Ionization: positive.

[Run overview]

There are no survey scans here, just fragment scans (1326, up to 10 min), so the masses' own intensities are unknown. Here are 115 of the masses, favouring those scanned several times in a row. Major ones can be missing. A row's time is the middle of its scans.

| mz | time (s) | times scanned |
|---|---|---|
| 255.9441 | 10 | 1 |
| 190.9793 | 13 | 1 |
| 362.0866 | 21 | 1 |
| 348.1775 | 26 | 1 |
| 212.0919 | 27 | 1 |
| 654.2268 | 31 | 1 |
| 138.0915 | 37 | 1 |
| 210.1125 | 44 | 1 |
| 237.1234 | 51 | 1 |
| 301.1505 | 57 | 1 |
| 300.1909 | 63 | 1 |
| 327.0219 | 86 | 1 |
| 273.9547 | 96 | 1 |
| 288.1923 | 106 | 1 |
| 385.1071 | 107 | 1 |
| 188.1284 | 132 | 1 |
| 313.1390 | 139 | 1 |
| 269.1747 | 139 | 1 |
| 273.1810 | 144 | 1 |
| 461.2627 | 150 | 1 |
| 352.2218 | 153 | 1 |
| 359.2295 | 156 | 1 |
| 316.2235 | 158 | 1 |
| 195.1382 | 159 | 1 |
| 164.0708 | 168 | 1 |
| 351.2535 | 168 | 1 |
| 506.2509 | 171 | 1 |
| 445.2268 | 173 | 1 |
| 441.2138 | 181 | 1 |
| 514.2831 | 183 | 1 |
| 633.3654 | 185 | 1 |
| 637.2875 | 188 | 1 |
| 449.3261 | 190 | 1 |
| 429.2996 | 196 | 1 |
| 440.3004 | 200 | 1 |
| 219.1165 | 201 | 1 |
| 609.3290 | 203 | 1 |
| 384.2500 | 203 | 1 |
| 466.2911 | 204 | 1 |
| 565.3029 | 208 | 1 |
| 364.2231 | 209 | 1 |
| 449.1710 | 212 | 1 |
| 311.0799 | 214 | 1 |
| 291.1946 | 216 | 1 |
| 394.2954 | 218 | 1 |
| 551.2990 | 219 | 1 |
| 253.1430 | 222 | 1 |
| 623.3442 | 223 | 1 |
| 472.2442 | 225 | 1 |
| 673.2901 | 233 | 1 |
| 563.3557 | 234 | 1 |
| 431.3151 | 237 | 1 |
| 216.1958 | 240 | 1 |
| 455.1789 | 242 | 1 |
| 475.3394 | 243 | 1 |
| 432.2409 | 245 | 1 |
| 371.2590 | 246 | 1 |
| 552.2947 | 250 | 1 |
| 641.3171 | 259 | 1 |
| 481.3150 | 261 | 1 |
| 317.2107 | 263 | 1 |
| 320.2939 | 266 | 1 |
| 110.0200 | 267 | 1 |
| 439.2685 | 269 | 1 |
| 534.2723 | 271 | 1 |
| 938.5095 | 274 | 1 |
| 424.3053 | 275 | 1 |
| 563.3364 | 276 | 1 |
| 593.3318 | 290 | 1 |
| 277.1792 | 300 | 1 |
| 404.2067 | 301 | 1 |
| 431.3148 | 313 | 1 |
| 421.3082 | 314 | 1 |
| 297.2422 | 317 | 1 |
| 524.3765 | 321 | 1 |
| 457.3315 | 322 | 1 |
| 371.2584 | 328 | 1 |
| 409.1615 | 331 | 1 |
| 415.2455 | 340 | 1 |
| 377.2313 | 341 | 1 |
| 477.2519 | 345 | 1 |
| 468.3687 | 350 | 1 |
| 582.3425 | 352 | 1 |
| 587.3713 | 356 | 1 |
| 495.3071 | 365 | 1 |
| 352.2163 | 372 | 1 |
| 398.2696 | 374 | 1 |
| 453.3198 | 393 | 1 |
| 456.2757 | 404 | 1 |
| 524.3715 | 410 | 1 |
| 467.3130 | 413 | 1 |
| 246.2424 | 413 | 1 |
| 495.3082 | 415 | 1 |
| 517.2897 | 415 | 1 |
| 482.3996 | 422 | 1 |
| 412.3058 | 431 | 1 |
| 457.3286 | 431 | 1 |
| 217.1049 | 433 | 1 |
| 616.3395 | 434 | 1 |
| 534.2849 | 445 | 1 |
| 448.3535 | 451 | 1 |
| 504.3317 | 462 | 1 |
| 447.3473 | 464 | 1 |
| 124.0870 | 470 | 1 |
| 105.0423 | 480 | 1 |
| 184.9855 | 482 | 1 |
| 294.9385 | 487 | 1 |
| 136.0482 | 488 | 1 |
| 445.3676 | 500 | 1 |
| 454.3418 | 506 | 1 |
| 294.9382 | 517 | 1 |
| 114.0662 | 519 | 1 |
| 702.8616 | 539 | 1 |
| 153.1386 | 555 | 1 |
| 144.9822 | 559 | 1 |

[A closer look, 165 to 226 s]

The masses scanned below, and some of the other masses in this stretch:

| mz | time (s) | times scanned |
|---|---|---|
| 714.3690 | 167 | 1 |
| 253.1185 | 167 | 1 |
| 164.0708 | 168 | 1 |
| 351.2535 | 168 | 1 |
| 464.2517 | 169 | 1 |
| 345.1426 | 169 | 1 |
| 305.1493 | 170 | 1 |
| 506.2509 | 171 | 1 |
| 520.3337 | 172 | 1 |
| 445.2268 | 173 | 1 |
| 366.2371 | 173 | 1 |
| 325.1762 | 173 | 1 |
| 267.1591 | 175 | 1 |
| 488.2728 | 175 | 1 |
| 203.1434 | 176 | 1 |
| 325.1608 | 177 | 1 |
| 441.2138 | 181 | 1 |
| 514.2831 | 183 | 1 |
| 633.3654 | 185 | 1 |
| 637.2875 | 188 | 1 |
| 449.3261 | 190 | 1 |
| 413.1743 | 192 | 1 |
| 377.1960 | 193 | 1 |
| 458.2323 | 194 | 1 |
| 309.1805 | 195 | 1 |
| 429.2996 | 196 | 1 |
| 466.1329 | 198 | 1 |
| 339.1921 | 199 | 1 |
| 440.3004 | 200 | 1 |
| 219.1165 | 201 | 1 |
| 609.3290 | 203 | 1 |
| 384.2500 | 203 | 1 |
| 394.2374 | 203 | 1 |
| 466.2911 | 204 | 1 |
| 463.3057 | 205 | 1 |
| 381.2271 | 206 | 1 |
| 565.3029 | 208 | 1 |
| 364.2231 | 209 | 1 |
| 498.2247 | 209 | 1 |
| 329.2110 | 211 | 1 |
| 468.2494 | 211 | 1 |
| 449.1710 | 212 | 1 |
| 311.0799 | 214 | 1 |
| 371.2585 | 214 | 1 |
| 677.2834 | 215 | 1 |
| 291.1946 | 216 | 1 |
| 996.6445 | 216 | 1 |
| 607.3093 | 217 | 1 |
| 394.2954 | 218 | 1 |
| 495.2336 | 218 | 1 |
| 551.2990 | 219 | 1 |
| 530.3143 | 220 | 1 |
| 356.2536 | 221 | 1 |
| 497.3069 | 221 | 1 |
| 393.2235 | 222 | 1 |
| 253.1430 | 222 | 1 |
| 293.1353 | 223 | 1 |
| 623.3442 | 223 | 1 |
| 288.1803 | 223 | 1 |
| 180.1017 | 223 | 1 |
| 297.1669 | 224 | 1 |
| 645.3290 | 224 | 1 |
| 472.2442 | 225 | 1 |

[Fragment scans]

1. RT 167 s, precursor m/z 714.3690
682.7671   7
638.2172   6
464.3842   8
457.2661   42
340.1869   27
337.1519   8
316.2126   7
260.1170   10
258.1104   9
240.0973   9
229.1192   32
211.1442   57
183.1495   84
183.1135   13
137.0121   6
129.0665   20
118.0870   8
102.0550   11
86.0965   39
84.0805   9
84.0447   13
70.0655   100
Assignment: Ion C31H52N7O12+, likely [M+H]+ of C31H51N7O12; structure open. Estimated probability 0.97. Class: Carboxylic acids and derivatives.
Assigned peaks: 70.0655 C4H8N+ | 84.0447 C4H6NO+ | 84.0805 C5H10N+ | 86.0965 C5H12N+ | 102.0550 C4H8NO2+ | 118.0870 C5H12NO2+ | 129.0665 C5H9N2O2+ | 183.1135 C9H15N2O2+ | 183.1495 C10H19N2O+ | 211.1442 C11H19N2O2+ | 240.0973 C10H14N3O4+ | 258.1104 C11H12N7O+ | 337.1519 C15H21N4O5+ | 464.3842 C27H50N3O3+

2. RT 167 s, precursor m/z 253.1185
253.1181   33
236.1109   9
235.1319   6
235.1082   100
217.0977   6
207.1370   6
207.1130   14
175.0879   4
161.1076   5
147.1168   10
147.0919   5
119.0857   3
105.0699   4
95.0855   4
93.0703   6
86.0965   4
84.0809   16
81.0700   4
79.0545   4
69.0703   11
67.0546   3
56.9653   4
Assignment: Ion C12H17N2O4+, likely [M+H]+ of C12H16N2O4; structure open. Estimated probability 0.91.
Chance of each structure for C12H16N2O4 [M+H]+: 3-ethyl-2,5-pyrazinedipropanoic acid, CCc1nc(CCC(=O)O)cnc1CCC(=O)O (32%) | Cc1nc(CCC(=O)O)c(C)nc1CCC(=O)O (13%) | OCC1Cc2nc3c(nc2CO1)C(CO)OCC3 (5%) | not listed (50%)
Assigned peaks: 69.0703 C5H9+ | 79.0545 C6H7+ | 84.0809 C5H10N+ | 86.0965 C5H12N+ | 93.0703 C7H9+ | 105.0699 C8H9+ | 147.0919 C9H11N2+ | 147.1168 C11H15+ | 161.1076 C10H13N2+ loss of C2H4O4 | 207.1130 C11H15N2O2+ loss of CH2O2 | 217.0977 C12H13N2O2+ loss of 2 H2O | 235.1082 C12H15N2O3+ loss of H2O | 253.1181 precursor

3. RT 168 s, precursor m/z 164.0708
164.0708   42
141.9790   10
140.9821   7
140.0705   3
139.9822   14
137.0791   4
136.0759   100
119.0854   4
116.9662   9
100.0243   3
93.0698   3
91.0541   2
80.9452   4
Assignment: Ion formula C9H10NO2+; adduct and structure open. This ion alone may not settle the call. Estimated probability 0.97.
Assigned peaks: 136.0759 C8H10NO+ loss of CO | 164.0708 precursor

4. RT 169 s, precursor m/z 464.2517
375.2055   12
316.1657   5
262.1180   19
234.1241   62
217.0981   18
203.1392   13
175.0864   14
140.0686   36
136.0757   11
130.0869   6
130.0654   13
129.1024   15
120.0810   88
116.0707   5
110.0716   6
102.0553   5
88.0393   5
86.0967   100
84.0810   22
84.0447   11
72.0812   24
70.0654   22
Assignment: Ion C22H34N5O6+, likely [M+H]+ of C22H33N5O6; structure open. Estimated probability 0.96. Class: Polypeptides.
Chance of each structure for C22H33N5O6 [M+H]+: CC(C)CC(NC(=O)C(Cc1ccccc1)NC(=O)C(N)CC(N)=O)C(=O)NC(C)C(=O)O (in silico) (12%) | CCC(C)C(NC(=O)C(Cc1ccccc1)NC(=O)C(N)CC(N)=O)C(=O)NC(C)C(=O)O (in silico) (6%) | not listed (82%)
Assigned peaks: 70.0654 C4H8N+ | 72.0812 C4H10N+ | 84.0447 C4H6NO+ | 84.0810 C5H10N+ | 86.0967 C5H12N+ | 88.0393 C3H6NO2+ | 102.0553 C4H8NO2+ | 110.0716 C5H8N3+ | 116.0707 C5H10NO2+ | 120.0810 C8H10N+ | 129.1024 C6H13N2O+ | 130.0654 C9H8N+ | 130.0869 C6H12NO2+ | 136.0757 C8H10NO+ | 140.0686 C5H8N4O+• | 175.0864 C10H11N2O+ | 203.1392 C9H19N2O3+ | 217.0981 C12H13N2O2+ | 234.1241 C12H16N3O2+ | 262.1180 C13H16N3O3+ | 316.1657 C17H22N3O3+

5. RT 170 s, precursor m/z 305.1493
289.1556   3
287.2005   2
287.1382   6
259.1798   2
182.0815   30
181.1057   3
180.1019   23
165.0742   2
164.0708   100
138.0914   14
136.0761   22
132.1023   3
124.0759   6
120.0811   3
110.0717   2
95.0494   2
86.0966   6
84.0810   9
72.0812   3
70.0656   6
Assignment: Ion formula C16H21N2O4+; adduct and structure open. Estimated probability 0.99.
Assigned peaks: 70.0656 C4H8N+ | 84.0810 C5H10N+ | 86.0966 C5H12N+ | 124.0759 C7H10NO+ | 136.0761 C8H10NO+ | 138.0914 C8H12NO+ | 164.0708 C9H10NO2+ | 180.1019 C10H14NO2+ | 182.0815 C9H12NO3+ | 287.1382 C16H19N2O3+ loss of H2O

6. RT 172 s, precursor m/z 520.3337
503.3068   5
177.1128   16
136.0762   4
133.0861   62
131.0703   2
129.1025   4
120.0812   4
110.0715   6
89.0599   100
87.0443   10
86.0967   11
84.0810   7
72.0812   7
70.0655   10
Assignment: Ion formula C22H50NO12+; adduct and structure open. Estimated probability 0.98. Class: Organooxygen compounds.
Assigned peaks: 87.0443 C4H7O2+ | 89.0599 C4H9O2+ | 133.0861 C6H13O3+ | 177.1128 C8H17O4+ | 503.3068 C22H47O12+ loss of NH3

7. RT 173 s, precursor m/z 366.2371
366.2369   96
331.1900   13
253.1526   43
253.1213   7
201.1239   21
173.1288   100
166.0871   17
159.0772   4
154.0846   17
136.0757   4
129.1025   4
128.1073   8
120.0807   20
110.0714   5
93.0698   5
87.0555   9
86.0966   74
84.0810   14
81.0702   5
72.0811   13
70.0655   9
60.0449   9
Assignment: Ion C17H33N3NaO4+, likely [M+Na]+ of C17H33N3O4; structure open. Estimated probability 0.94.
Assigned peaks: 60.0449 C2H6NO+ | 70.0655 C4H8N+ | 72.0811 C4H10N+ | 81.0702 C6H9+ | 84.0810 C5H10N+ | 86.0966 C5H12N+ | 87.0555 C3H7N2O+ | 93.0698 C7H9+ | 110.0714 C5H8N3+ | 120.0807 C8H10N+ | 128.1073 C7H14NO+ | 129.1025 C6H13N2O+ | 136.0757 C8H10NO+ | 154.0846 C6H13NNaO2+ | 166.0871 C9H12NO2+ | 173.1288 C8H17N2O2+ | 201.1239 C9H17N2O3+ | 253.1526 C11H22N2NaO3+ | 366.2369 precursor

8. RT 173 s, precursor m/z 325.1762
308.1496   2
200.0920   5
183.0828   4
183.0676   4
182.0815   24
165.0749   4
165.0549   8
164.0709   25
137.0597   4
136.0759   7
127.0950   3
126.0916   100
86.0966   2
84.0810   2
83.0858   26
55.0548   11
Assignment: Tentative composition C16H25N2O5+. Estimated probability 0.58.
Assigned peaks: 55.0548 C4H7+ | 83.0858 C6H11+ | 126.0916 C7H12NO+ | 136.0759 C8H10NO+ | 164.0709 C9H10NO2+ | 165.0549 C9H9O3+ | 182.0815 C9H12NO3+ | 200.0920 C9H14NO4+

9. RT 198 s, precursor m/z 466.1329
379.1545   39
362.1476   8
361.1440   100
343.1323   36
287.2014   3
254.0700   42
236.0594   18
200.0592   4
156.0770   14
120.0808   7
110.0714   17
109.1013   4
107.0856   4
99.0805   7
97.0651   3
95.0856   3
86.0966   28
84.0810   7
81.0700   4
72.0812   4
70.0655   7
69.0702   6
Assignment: Tentative composition C21H24NO11+. A better scan would help confirm this. Some main peaks are unassigned, so the spectrum may be mixed.

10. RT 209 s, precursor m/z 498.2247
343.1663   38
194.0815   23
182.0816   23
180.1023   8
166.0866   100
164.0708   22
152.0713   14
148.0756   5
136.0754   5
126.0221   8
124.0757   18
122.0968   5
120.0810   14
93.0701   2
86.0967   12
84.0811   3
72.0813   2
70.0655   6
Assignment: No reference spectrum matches. Ranked ion formulas (unconfirmed): C24H37NO8P+, score 0.22. Low-mass fragments fit 152.0713 C8H10NO2+, 122.0968 C8H12N+, 120.0810 C8H10N+, 86.0967 C5H12N+, 70.0655 C4H8N+.

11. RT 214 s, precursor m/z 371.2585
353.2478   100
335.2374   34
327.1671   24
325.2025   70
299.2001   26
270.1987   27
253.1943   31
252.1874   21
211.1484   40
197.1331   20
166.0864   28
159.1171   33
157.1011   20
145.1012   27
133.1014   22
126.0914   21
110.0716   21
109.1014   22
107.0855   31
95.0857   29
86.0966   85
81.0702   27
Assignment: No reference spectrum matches. No confident formula. Neutral losses: H2O to 353.2478, 2 H2O to 335.2374. Low-mass fragments fit 159.1171 C12H15+, 157.1011 C12H13+, 145.1012 C11H13+, 133.1014 C10H13+, 109.1014 C8H13+, 107.0855 C8H11+, 95.0857 C7H11+, 86.0966 C5H12N+, 81.0702 C6H9+.

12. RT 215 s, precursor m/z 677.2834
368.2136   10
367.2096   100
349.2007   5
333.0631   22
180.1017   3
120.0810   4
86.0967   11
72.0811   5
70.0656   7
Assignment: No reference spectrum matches. No confident formula. Low-mass fragments fit 86.0967 C5H12N+, 70.0656 C4H8N+.

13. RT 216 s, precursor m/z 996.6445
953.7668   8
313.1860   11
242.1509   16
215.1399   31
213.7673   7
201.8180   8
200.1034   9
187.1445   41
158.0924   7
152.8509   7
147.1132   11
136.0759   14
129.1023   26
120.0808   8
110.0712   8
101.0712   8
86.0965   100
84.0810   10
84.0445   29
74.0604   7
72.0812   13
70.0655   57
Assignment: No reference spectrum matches. No confident formula. Low-mass fragments fit 158.0924 C6H12N3O2+, 147.1132 C6H15N2O2+, 136.0759 C8H10NO+, 120.0808 C8H10N+, 110.0712 C5H8N3+, 101.0712 C4H9N2O+, 86.0965 C5H12N+, 84.0810 C5H10N+, 84.0445 C4H6NO+, 74.0604 C3H8NO+, 72.0812 C4H10N+, 70.0655 C4H8N+.

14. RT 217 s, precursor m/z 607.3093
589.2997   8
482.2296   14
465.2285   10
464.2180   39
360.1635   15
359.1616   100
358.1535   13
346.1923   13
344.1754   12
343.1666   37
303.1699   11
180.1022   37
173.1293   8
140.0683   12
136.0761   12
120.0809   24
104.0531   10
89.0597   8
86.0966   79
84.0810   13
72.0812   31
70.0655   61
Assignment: Ion C33H43N4O7+, likely [M+H]+ of C33H42N4O7; structure open. Estimated probability 0.73.
Assigned peaks: 70.0655 C4H8N+ | 72.0812 C4H10N+ | 84.0810 C5H10N+ | 86.0966 C5H12N+ | 120.0809 C8H10N+ | 136.0761 C8H10NO+ | 173.1293 C8H17N2O2+ | 180.1022 C10H14NO2+ | 303.1699 C17H23N2O3+ | 343.1666 C19H23N2O4+ | 344.1754 C22H22N3O+ | 346.1923 C22H24N3O+ | 359.1616 C19H23N2O5+ | 464.2180 C26H30N3O5+ | 465.2285 C28H33O6+ | 482.2296 C26H32N3O6+ | 589.2997 C33H41N4O6+ loss of H2O

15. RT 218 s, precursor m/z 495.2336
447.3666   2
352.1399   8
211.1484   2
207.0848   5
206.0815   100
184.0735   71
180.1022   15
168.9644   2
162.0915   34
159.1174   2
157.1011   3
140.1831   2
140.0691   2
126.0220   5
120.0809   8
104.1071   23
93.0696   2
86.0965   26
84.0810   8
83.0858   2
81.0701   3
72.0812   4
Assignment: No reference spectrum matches. Ranked ion formulas (unconfirmed): C24H35N2O9+, score 0.35. Low-mass fragments fit 120.0809 C8H10N+, 104.1071 C5H14NO+, 86.0965 C5H12N+, 84.0810 C5H10N+.

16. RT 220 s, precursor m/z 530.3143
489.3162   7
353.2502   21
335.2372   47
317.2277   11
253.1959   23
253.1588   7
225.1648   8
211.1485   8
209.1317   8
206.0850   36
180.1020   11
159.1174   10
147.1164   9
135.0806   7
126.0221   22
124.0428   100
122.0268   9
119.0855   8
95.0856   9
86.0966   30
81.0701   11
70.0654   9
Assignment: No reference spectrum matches. Ranked ion formulas (unconfirmed): C27H48NO7S+, score 0.81. Top candidate: [M+H]+ of C27H47NO7S. Under C27H48NO7S+: assigned ions: 353.2502 C21H37O2S+, 335.2372 C24H31O+, 317.2277 C24H29+, 253.1959 C19H25+, 253.1588 C18H21O+, 225.1648 C17H21+, 211.1485 C16H19+, 209.1317 C16H17+, 206.0850 C8H16NO3S+, 180.1020 C10H14NO2+, 159.1174 C12H15+, 147.1164 C11H15+, 135.0806 C9H11O+, 126.0221 C2H8NO3S+, 124.0428 C3H10NO2S+, 122.0268 C3H8NO2S+, 119.0855 C9H11+, 95.0856 C7H11+, 86.0966 C5H12N+, 81.0701 C6H9+, 70.0654 C4H8N+.

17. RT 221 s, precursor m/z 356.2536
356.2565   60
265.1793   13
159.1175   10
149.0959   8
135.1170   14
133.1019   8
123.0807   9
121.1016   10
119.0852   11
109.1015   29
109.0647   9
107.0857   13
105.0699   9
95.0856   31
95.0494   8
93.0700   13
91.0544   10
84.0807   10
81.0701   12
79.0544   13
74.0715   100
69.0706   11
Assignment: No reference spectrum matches. Ranked ion formulas (unconfirmed): C18H34N3O4+, score 0.43. Low-mass fragments fit 135.1170 C10H15+, 133.1019 C10H13+, 123.0807 C8H11O+, 121.1016 C9H13+, 119.0852 C9H11+, 109.1015 C8H13+, 107.0857 C8H11+, 105.0699 C8H9+, 95.0856 C7H11+, 95.0494 C6H7O+, 93.0700 C7H9+, 91.0544 C7H7+, 84.0807 C5H10N+, 81.0701 C6H9+, 79.0544 C6H7+, 74.0715 C2H8N3+, 69.0706 C5H9+.

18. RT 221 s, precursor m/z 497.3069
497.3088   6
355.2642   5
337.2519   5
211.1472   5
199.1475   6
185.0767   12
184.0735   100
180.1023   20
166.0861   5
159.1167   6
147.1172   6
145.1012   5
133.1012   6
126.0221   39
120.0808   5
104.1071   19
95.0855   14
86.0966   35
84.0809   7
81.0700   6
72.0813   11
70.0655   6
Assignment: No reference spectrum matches. No confident formula. Low-mass fragments fit 159.1167 C12H15+, 147.1172 C11H15+, 145.1012 C11H13+, 133.1012 C10H13+, 120.0808 C8H10N+, 104.1071 C5H14NO+, 95.0855 C7H11+, 86.0966 C5H12N+, 84.0809 C5H10N+, 81.0700 C6H9+, 72.0813 C4H10N+, 70.0655 C4H8N+.

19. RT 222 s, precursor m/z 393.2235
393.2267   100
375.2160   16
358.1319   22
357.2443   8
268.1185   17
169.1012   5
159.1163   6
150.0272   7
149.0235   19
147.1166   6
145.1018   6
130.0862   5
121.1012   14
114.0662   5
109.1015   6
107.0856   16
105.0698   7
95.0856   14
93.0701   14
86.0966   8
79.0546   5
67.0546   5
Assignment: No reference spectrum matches. No confident formula. Low-mass fragments fit 169.1012 C13H13+, 159.1163 C12H15+, 147.1166 C11H15+, 145.1018 C11H13+, 121.1012 C9H13+, 114.0662 C4H8N3O+, 109.1015 C8H13+, 107.0856 C8H11+, 105.0698 C8H9+, 95.0856 C7H11+, 93.0701 C7H9+, 86.0966 C5H12N+, 79.0546 C6H7+, 67.0546 C5H7+.

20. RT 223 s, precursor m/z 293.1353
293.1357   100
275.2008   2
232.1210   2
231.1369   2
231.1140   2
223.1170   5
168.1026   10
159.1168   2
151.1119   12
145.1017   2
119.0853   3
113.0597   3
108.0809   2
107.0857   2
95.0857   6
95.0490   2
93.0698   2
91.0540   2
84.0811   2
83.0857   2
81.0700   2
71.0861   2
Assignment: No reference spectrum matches. Ranked ion formulas (unconfirmed): C11H21N2O7+, score 0.13; C12H25N2O2S2+, score 0.11. Low-mass fragments fit 119.0853 C9H11+, 107.0857 C8H11+, 95.0857 C7H11+, 93.0698 C7H9+, 91.0540 C7H7+, 84.0811 C5H10N+, 83.0857 C6H11+, 81.0700 C6H9+, 71.0861 C5H11+.

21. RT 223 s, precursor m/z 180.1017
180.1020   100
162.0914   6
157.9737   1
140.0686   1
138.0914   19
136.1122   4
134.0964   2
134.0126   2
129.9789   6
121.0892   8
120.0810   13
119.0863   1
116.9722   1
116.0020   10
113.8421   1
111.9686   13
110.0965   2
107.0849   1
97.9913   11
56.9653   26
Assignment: Ion formula C10H14NO2+; adduct and structure open.

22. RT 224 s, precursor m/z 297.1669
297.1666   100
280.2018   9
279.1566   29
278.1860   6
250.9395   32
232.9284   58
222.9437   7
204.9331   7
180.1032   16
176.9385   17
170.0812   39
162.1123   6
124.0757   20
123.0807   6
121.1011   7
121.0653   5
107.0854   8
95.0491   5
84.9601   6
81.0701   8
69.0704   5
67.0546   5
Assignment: Tentative composition C14H26NaO5+. A better scan would help confirm this. Some main peaks are unassigned, so the spectrum may be mixed.

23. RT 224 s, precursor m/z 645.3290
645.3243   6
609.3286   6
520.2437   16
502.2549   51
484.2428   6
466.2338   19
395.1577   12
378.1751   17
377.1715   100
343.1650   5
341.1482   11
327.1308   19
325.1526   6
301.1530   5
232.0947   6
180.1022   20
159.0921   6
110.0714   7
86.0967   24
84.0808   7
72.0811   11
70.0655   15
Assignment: Tentative composition C34H46N4NaO7+. This ion alone may not settle the call. Estimated probability 0.60.
Assigned peaks: 70.0655 C4H8N+ | 72.0811 C4H10N+ | 84.0808 C5H10N+ | 86.0967 C5H12N+ | 110.0714 C5H8N3+ | 159.0921 C10H11N2+ | 180.1022 C10H14NO2+ | 232.0947 C11H15NNaO3+ | 301.1530 C15H22N2NaO3+ | 645.3243 precursor

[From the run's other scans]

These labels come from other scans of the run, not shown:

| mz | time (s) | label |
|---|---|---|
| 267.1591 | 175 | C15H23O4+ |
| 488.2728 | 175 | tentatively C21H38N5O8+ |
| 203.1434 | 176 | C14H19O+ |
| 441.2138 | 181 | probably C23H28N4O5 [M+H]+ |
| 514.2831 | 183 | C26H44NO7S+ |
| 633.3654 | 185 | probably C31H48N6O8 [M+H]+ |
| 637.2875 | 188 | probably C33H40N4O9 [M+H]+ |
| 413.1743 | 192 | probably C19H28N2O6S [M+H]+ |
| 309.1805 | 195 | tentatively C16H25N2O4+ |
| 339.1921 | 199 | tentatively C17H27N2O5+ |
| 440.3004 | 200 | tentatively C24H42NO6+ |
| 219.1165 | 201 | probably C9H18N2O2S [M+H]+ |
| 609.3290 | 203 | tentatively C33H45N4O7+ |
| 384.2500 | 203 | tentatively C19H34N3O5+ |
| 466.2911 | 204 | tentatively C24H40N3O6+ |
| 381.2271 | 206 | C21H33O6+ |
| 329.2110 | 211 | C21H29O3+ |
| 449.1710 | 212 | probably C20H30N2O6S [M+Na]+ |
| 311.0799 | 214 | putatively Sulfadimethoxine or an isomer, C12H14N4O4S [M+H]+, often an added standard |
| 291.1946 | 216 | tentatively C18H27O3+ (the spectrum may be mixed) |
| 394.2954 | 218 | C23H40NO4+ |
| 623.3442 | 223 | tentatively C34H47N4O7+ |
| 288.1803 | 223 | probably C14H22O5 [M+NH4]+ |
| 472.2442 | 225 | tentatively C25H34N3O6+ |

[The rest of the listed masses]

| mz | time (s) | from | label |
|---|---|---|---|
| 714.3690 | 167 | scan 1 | probably C31H51N7O12 [M+H]+ |
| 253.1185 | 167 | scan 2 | probably C12H16N2O4 [M+H]+ |
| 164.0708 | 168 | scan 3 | probably C9H10NO2+ |
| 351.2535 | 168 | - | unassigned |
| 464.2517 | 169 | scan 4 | probably C22H33N5O6 [M+H]+ |
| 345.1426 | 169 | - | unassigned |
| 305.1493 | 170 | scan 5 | C16H21N2O4+ |
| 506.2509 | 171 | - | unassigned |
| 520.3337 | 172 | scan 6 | C22H50NO12+ |
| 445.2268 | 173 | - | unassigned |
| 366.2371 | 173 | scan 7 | probably C17H33N3O4 [M+Na]+ |
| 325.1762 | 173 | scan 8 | tentatively C16H25N2O5+ |
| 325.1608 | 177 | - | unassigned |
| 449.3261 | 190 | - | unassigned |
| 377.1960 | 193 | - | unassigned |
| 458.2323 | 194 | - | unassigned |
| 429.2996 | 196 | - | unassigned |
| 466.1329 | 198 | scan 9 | tentatively C21H24NO11+ (the spectrum may be mixed) |
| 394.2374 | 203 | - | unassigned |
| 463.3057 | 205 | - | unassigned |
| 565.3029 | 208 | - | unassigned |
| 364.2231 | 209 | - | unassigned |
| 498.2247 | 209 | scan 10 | unassigned |
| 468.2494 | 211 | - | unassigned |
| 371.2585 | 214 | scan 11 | unassigned |
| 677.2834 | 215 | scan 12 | unassigned |
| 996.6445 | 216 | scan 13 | unassigned |
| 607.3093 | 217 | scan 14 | probably C33H42N4O7 [M+H]+ |
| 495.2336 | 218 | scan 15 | unassigned |
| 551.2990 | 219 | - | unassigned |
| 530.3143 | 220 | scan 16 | unassigned |
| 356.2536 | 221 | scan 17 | unassigned |
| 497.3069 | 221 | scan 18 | unassigned |
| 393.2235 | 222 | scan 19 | unassigned |
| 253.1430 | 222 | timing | probably [M+H-H2O]+ of the molecule that gives 288.1803 (C14H22O5) |
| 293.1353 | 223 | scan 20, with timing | probably [M+Na]+ of the molecule that gives 288.1803 (C14H22O5) |
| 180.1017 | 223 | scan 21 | probably C10H14NO2+ |
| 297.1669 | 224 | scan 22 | tentatively C14H26NaO5+ (the spectrum may be mixed) |
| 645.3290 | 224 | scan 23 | tentatively C34H46N4NaO7+ |

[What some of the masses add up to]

- At 223 s, 3 masses probably come from one molecule, C14H22O5: 288.1803 [M+NH4]+, 293.1353 [M+Na]+ and 253.1430 [M+H-H2O]+.